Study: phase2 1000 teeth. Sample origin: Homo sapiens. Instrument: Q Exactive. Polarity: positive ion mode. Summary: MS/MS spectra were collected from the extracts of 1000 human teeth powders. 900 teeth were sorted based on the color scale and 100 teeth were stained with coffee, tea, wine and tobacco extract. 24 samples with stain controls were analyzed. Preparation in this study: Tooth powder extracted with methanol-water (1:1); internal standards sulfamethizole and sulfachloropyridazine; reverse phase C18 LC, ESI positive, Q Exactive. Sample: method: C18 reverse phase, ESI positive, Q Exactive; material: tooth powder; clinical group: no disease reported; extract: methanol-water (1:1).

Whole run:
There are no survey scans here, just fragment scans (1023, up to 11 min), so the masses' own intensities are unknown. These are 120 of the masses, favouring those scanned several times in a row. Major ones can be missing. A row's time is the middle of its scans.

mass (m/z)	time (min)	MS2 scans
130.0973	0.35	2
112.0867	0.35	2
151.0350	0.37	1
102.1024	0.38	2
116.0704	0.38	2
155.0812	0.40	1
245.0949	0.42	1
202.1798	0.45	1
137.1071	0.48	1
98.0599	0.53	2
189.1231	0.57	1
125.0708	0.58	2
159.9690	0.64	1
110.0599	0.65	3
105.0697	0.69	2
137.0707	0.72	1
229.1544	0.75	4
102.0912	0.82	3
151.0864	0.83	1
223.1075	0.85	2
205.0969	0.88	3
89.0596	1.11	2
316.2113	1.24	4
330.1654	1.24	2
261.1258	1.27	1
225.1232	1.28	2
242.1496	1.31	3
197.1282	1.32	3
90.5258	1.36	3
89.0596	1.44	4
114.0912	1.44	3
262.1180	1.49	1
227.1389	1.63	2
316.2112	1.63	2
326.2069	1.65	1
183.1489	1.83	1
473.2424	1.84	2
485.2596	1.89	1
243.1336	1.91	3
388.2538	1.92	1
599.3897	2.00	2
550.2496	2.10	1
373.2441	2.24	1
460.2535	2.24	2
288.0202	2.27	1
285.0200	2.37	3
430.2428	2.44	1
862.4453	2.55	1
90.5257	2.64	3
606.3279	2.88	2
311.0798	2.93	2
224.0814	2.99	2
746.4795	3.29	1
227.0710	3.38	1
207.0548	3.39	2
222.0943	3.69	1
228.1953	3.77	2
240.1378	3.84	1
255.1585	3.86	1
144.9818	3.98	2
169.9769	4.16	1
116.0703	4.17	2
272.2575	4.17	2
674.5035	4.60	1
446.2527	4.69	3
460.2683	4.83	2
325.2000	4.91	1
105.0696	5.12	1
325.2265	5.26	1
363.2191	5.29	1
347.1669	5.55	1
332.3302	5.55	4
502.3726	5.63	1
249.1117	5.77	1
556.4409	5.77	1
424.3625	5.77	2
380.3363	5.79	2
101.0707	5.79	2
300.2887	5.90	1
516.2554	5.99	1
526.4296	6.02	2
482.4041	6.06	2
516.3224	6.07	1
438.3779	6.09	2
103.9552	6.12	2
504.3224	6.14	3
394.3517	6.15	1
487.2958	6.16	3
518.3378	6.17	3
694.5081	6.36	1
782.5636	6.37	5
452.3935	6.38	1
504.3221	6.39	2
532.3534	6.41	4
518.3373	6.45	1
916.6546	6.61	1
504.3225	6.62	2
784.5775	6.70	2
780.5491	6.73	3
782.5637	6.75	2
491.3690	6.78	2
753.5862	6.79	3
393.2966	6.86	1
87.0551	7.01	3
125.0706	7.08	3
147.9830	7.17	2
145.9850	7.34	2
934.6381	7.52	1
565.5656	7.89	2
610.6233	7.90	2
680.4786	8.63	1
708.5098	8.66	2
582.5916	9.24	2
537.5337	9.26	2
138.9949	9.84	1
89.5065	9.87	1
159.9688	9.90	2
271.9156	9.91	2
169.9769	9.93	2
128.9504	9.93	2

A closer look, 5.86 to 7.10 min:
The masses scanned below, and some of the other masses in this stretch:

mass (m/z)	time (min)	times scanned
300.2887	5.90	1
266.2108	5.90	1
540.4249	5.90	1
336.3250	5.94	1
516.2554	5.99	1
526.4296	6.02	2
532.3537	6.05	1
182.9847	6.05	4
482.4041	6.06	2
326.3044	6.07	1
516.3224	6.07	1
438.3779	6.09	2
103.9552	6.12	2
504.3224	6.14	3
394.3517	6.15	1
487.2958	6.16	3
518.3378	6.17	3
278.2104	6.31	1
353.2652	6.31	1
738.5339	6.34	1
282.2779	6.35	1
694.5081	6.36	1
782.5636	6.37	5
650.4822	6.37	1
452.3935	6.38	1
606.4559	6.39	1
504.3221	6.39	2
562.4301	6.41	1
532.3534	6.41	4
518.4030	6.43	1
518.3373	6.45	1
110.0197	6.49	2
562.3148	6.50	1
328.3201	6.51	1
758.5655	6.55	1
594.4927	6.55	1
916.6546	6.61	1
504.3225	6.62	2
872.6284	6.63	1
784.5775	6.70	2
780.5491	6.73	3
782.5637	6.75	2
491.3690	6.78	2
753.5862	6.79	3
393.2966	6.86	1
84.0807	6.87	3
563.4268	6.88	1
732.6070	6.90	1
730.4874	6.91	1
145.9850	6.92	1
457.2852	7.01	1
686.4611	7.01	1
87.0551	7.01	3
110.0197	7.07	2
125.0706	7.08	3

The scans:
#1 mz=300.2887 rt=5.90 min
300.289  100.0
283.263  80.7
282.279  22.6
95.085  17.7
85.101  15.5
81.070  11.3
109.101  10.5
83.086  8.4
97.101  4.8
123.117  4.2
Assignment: [M+H]+ of C18H37NO2; probably Palmitoylethanolamide, CCCCCCCCCCCCCCCC(=O)NCCO or a near isomer. (p = 0.76). Likely class: Organonitrogen compounds.
Assigned peaks:
  81.070 = C6H9+
  83.086 = C6H11+
  85.101 = C6H13+
  95.085 = C7H11+
  97.101 = C7H13+
  109.101 = C8H13+
  123.117 = C9H15+
  282.279 = C18H36NO+ loss of H2O
  283.263 = C18H35O2+ loss of NH3
  300.289 = precursor

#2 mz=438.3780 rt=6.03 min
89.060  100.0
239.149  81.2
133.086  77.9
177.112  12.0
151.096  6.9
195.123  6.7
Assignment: C23H52NO6+; most likely C23H48O6 as [M+NH4]+. No structure assigned. (p = 0.89). Likely class: Organooxygen compounds.
Assigned peaks:
  151.096 = C6H15O4+
  195.123 = C8H19O5+
  239.149 = C10H23O6+ loss of C13H29N
Chance of each structure for C23H48O6 [M+NH4]+:
  2-[2-[2-[2-(2-tridecoxyethoxy)ethoxy]ethoxy]ethoxy]ethanol, CCCCCCCCCCCCCOCCOCCOCCOCCOCCO (0.20)
  CCCCCCCCCCCC(C)OCCOCCOCCOCCOCCO (in silico) (0.11)
  other (0.69)

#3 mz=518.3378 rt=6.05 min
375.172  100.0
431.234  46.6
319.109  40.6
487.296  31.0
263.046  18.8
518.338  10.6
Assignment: Tentative formulas, best first: C30H49NO4P+ 0.38. Mass differences fit CH5N to 487.296.

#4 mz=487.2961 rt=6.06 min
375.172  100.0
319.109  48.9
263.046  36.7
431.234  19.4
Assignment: Tentatively CC(C)(C)c1cc2c(c(C(C)(C)C)c1)OP(=O)(O)Oc1c(cc(C(C)(C)C)cc1C(C)(C)C)C2 (C29H43O4P, [M+H]+). (p = 0.54).
Assigned peaks:
  263.046 = C13H12O4P+
  319.109 = C17H20O4P+ loss of C12H24
  375.172 = C21H28O4P+ loss of C8H16
  431.234 = C25H36O4P+ loss of C4H8
Chance of each structure for C29H43O4P [M+H]+:
  CC(C)(C)c1cc2c(c(C(C)(C)C)c1)OP(=O)(O)Oc1c(cc(C(C)(C)C)cc1C(C)(C)C)C2 (0.54)
  CC(C)(C)c1ccc2c(C(C)(C)C)c1Cc1c(C(C)(C)C)ccc(c1C(C)(C)C)OP(=O)(O)O2 (0.04)
  COP1(=O)Oc2c(cc(C(C)(C)C)cc2C(C)(C)C)-c2cc(C(C)(C)C)cc(C(C)(C)C)c2O1 (0.04)
  CC(C)(C)c1cc2c(c(C(C)(C)C)c1)Cc1c(cc(C(C)(C)C)cc1C(C)(C)C)OP(=O)(O)O2 (0.04)
  other (0.34)

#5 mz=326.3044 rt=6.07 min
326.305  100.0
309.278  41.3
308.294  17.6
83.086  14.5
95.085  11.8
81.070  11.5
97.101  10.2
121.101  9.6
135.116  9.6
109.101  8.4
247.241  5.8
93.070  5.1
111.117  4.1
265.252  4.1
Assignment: A weak lead: NAE 18:1, C20H39NO2, [M+H]+. (p = 0.53).
Assigned peaks:
  81.070 = C6H9+
  83.086 = C6H11+
  93.070 = C7H9+
  95.085 = C7H11+
  97.101 = C7H13+
  109.101 = C8H13+
  111.117 = C8H15+
  121.101 = C9H13+
  135.116 = C10H15+
  247.241 = C18H31+
  265.252 = C18H33O+ loss of C2H7NO
  308.294 = C20H38NO+ loss of H2O
  309.278 = C20H37O2+ loss of NH3
  326.305 = precursor

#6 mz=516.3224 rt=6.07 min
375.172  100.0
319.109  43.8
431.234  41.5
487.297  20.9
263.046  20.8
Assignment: Best ion formula, uncertain: C32H42N3O3+. This scan alone may not settle the call. (p = 0.64).
Assigned peaks:
  319.109 = C19H15N2O3+ loss of C13H27N
  375.172 = C23H23N2O3+ loss of C9H19N
  431.234 = C27H31N2O3+ loss of C5H11N
  487.297 = C31H39N2O3+ loss of CH3N

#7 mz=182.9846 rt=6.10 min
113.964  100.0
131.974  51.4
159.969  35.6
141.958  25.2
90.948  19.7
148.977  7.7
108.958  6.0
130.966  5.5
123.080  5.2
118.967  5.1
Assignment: Likely inorganic or metal-containing ion. (p = 0.80)

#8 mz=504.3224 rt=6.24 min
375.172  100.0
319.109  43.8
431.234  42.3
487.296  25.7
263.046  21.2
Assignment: Elutes with scan 4, and together they fit one molecule, C29H43O4P, as [M+H]+ there and [M+NH4]+ here. Tentatively CC(C)(C)c1cc2c(c(C(C)(C)C)c1)OP(=O)(O)Oc1c(cc(C(C)(C)C)cc1C(C)(C)C)C2 (C29H43O4P, [M+NH4]+). (p = 0.63).
Assigned peaks:
  263.046 = C13H12O4P+
  319.109 = C17H20O4P+ loss of C12H27N
  375.172 = C21H28O4P+ loss of C8H19N
  431.234 = C25H36O4P+ loss of C4H11N
  487.296 = C29H44O4P+ loss of NH3
Chance of each structure for C29H43O4P [M+NH4]+:
  CC(C)(C)c1cc2c(c(C(C)(C)C)c1)OP(=O)(O)Oc1c(cc(C(C)(C)C)cc1C(C)(C)C)C2 (0.63)
  other (0.37)

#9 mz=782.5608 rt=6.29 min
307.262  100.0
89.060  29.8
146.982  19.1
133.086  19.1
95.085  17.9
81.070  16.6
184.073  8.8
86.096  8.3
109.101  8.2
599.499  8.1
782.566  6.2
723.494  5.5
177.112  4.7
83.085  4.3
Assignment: C40H80NO13+; most likely C40H76O13 as [M+NH4]+. No structure assigned. (p = 0.78).
Assigned peaks:
  81.070 = C6H9+
  83.085 = C6H11+
  89.060 = C4H9O2+
  95.085 = C7H11+
  109.101 = C8H13+
  133.086 = C6H13O3+
  177.112 = C8H17O4+
  307.262 = C20H35O2+
  782.566 = precursor
Chance of each structure for C40H76O13 [M+NH4]+:
  CCCCCC=CCC=CCCCCCCCC(=O)OCCOCCOCCOCCOCCOCCOCCOCCOCCOCCOCCO (in silico) (0.20)
  other (0.80)

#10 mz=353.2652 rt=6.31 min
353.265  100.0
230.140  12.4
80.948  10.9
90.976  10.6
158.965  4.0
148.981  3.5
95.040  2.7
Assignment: Composition C19H38NaO4+; not identified further. This scan alone may not settle the call.

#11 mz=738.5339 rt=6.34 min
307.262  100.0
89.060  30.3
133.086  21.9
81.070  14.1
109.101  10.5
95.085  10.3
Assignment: [M+NH4]+ of C38H72O12; probably CCCCCC=CCC=CCCCCCCCC(=O)OCCOCCOCCOCCOCCOCCOCCOCCOCCOCCO or a near isomer. (p = 0.70).
Assigned peaks:
  81.070 = C6H9+
  89.060 = C4H9O2+
  95.085 = C7H11+
  109.101 = C8H13+
  133.086 = C6H13O3+
  307.262 = C20H35O2+

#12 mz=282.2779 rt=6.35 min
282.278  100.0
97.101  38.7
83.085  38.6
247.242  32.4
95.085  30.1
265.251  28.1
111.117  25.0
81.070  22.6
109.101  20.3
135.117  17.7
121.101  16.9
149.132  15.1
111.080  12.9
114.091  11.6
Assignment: A weak lead: FA 18:1 amide, C18H35NO, [M+H]+. (p = 0.52).
Assigned peaks:
  81.070 = C6H9+
  83.085 = C6H11+ loss of C12H25NO
  95.085 = C7H11+ loss of C11H25NO
  97.101 = C7H13+ loss of C11H23NO
  109.101 = C8H13+ loss of C10H23NO
  111.080 = C7H11O+ loss of C11H25N
  111.117 = C8H15+ loss of C10H21NO
  114.091 = C6H12NO+ loss of C12H24
  121.101 = C9H13+
  135.117 = C10H15+
  149.132 = C11H17+
  247.242 = C18H31+ loss of H2O + NH3
  282.278 = precursor

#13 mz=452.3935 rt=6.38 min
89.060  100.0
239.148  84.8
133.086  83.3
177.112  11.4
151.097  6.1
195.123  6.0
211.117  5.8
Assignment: [M+NH4]+ of C24H50O6; probably CCCCCCCCCCCCCCOCCOCCOCCOCCOCCO or a near isomer. (p = 0.75). Likely class: Organooxygen compounds.
Assigned peaks:
  151.097 = C6H15O4+
  195.123 = C8H19O5+
  211.117 = C8H19O6+
  239.148 = C10H23O6+

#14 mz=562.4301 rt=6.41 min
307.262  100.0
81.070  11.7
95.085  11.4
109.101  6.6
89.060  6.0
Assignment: [M+NH4]+ of C30H56O8; a weak lead is CCCCCC=CCC=CCCCCCCCC(=O)OCCOCCOCCOCCOCCOCCO or something close to it. (p = 0.65). Likely class: Fatty Acyls.
Assigned peaks:
  81.070 = C6H9+
  95.085 = C7H11+
  109.101 = C8H13+
  307.262 = C20H35O2+

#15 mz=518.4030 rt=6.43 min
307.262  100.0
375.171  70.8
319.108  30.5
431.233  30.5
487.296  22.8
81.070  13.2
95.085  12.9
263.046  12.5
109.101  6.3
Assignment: Best ion formula, uncertain: C26H57NNaO7+. Another ion of the same compound would help confirm this. Some main peaks are unassigned, so the spectrum may be mixed.

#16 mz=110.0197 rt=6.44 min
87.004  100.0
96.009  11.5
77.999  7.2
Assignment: Likely inorganic or metal-containing ion. (p = 0.92)

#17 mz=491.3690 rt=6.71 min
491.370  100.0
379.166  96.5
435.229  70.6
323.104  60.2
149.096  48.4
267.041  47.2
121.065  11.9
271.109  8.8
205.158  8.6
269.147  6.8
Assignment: Best ion formula, uncertain: C28H52NaO5+. This scan alone may not settle the call.

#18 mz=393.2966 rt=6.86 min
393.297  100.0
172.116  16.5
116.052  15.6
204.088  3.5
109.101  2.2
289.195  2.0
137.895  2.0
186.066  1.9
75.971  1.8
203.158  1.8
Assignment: Best ion formula, uncertain: C22H42NaO4+. This scan alone may not settle the call.

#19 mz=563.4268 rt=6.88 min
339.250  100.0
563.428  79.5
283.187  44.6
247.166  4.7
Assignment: Best ion formula, uncertain: C32H60NaO6+. (p = 0.67).
Assigned peaks:
  247.166 = C14H24NaO2+
  283.187 = C14H28NaO4+
  339.250 = C18H36NaO4+
  563.428 = precursor

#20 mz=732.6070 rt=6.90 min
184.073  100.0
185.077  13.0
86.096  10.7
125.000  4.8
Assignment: Best ion formula, uncertain: C41H84N2O6P+. What was isolated is the M+1 isotope of that ion. (p = 0.80)

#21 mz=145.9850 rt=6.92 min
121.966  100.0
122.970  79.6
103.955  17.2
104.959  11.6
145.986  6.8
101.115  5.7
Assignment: Likely inorganic or metal-containing ion. (p = 0.80)

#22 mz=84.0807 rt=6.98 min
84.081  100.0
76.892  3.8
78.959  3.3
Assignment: Composition C5H10N+; not identified further. This scan alone may not settle the call.

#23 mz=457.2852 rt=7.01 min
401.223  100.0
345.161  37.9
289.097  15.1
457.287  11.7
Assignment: C28H42O3P+; most likely C28H41O3P as [M+H]+. No structure assigned. (p = 0.71).
Assigned peaks:
  289.097 = C16H18O3P+ loss of C12H24
  345.161 = C20H26O3P+ loss of C8H16
  401.223 = C24H34O3P+ loss of C4H8
  457.287 = precursor
Chance of each structure for C28H41O3P [M+H]+:
  CC(C)(C)c1cc(C(C)(C)C)c2op(O)oc3c(C(C)(C)C)cc(C(C)(C)C)cc3c2c1 (0.27)
  other (0.73)

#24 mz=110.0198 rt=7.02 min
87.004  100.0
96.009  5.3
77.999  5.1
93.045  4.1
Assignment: Likely inorganic or metal-containing ion. This scan alone may not settle the call. (p = 0.90)

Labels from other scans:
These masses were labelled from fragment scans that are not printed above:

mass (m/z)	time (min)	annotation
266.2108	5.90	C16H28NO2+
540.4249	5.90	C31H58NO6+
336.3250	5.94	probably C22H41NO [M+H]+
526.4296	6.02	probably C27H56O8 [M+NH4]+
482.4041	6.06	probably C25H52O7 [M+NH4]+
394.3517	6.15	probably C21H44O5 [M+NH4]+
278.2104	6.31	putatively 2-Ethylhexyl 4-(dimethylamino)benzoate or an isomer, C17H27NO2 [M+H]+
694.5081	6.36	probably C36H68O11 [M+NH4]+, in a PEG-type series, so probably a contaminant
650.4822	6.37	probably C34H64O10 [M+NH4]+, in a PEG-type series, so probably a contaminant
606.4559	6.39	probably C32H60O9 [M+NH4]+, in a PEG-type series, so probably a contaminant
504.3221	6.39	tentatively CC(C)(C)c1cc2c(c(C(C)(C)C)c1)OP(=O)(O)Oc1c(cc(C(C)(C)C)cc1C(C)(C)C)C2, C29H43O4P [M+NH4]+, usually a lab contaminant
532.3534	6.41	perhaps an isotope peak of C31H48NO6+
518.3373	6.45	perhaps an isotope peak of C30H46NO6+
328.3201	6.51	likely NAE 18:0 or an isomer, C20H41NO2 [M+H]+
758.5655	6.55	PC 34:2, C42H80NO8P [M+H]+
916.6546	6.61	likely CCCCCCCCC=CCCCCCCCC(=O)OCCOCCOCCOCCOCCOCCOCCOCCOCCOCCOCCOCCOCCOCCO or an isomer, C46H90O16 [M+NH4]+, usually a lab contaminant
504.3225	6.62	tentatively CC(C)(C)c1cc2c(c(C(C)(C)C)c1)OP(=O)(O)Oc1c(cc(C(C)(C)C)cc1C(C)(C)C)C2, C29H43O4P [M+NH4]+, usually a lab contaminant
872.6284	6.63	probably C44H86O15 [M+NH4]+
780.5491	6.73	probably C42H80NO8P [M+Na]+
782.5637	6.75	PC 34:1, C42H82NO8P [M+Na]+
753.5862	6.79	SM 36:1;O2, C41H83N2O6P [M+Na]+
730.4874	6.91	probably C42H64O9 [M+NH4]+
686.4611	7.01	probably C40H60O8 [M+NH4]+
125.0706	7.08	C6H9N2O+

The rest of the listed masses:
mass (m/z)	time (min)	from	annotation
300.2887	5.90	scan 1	likely Palmitoylethanolamide or an isomer, C18H37NO2 [M+H]+
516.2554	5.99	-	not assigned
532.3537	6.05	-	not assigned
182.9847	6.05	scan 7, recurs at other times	probably an inorganic or metal-containing ion (perhaps background, or a peak's tail)
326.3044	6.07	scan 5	tentatively NAE 18:1, C20H39NO2 [M+H]+
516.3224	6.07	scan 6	tentatively C32H42N3O3+
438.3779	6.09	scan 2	probably C23H48O6 [M+NH4]+
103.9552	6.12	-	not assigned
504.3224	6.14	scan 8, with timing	probably [M+NH4]+ of the molecule that gives 487.2958 (C29H43O4P), usually a lab contaminant
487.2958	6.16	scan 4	tentatively CC(C)(C)c1cc2c(c(C(C)(C)C)c1)OP(=O)(O)Oc1c(cc(C(C)(C)C)cc1C(C)(C)C)C2, C29H43O4P [M+H]+, usually a lab contaminant
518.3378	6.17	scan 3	not assigned
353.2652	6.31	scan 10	probably C19H38NaO4+
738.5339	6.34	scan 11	likely CCCCCC=CCC=CCCCCCCCC(=O)OCCOCCOCCOCCOCCOCCOCCOCCOCCOCCO or an isomer, C38H72O12 [M+NH4]+, usually a lab contaminant
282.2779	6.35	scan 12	tentatively FA 18:1 amide, C18H35NO [M+H]+, usually a lab contaminant
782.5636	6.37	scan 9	probably C40H76O13 [M+NH4]+
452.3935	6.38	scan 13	likely CCCCCCCCCCCCCCOCCOCCOCCOCCOCCO or an isomer, C24H50O6 [M+NH4]+, usually a lab contaminant
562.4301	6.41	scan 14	tentatively CCCCCC=CCC=CCCCCCCCC(=O)OCCOCCOCCOCCOCCOCCO or an isomer, C30H56O8 [M+NH4]+, usually a lab contaminant
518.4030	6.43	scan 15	tentatively C26H57NNaO7+ (the spectrum may be mixed), in a PEG-type series, so probably a contaminant
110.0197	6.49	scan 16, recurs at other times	probably an inorganic or metal-containing ion (perhaps background, or a peak's tail)
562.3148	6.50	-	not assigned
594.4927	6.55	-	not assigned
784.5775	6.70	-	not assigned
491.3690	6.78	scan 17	tentatively C28H52NaO5+
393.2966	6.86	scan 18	tentatively C22H42NaO4+
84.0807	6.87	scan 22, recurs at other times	probably C5H10N+ (perhaps background, or a peak's tail)
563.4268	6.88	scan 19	tentatively C32H60NaO6+
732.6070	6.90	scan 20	perhaps an isotope peak of C41H84N2O6P+
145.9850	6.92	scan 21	probably an inorganic or metal-containing ion
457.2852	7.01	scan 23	probably C28H41O3P [M+H]+
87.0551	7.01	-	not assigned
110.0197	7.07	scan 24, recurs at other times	probably an inorganic or metal-containing ion (perhaps background, or a peak's tail)

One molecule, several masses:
- At 6.16 min, 2 masses probably come from one molecule, tentatively CC(C)(C)c1cc2c(c(C(C)(C)C)c1)OP(=O)(O)Oc1c(cc(C(C)(C)C)cc1C(C)(C)C)C2 (C29H43O4P), usually a lab contaminant: 487.2958 [M+H]+ and 504.3224 [M+NH4]+.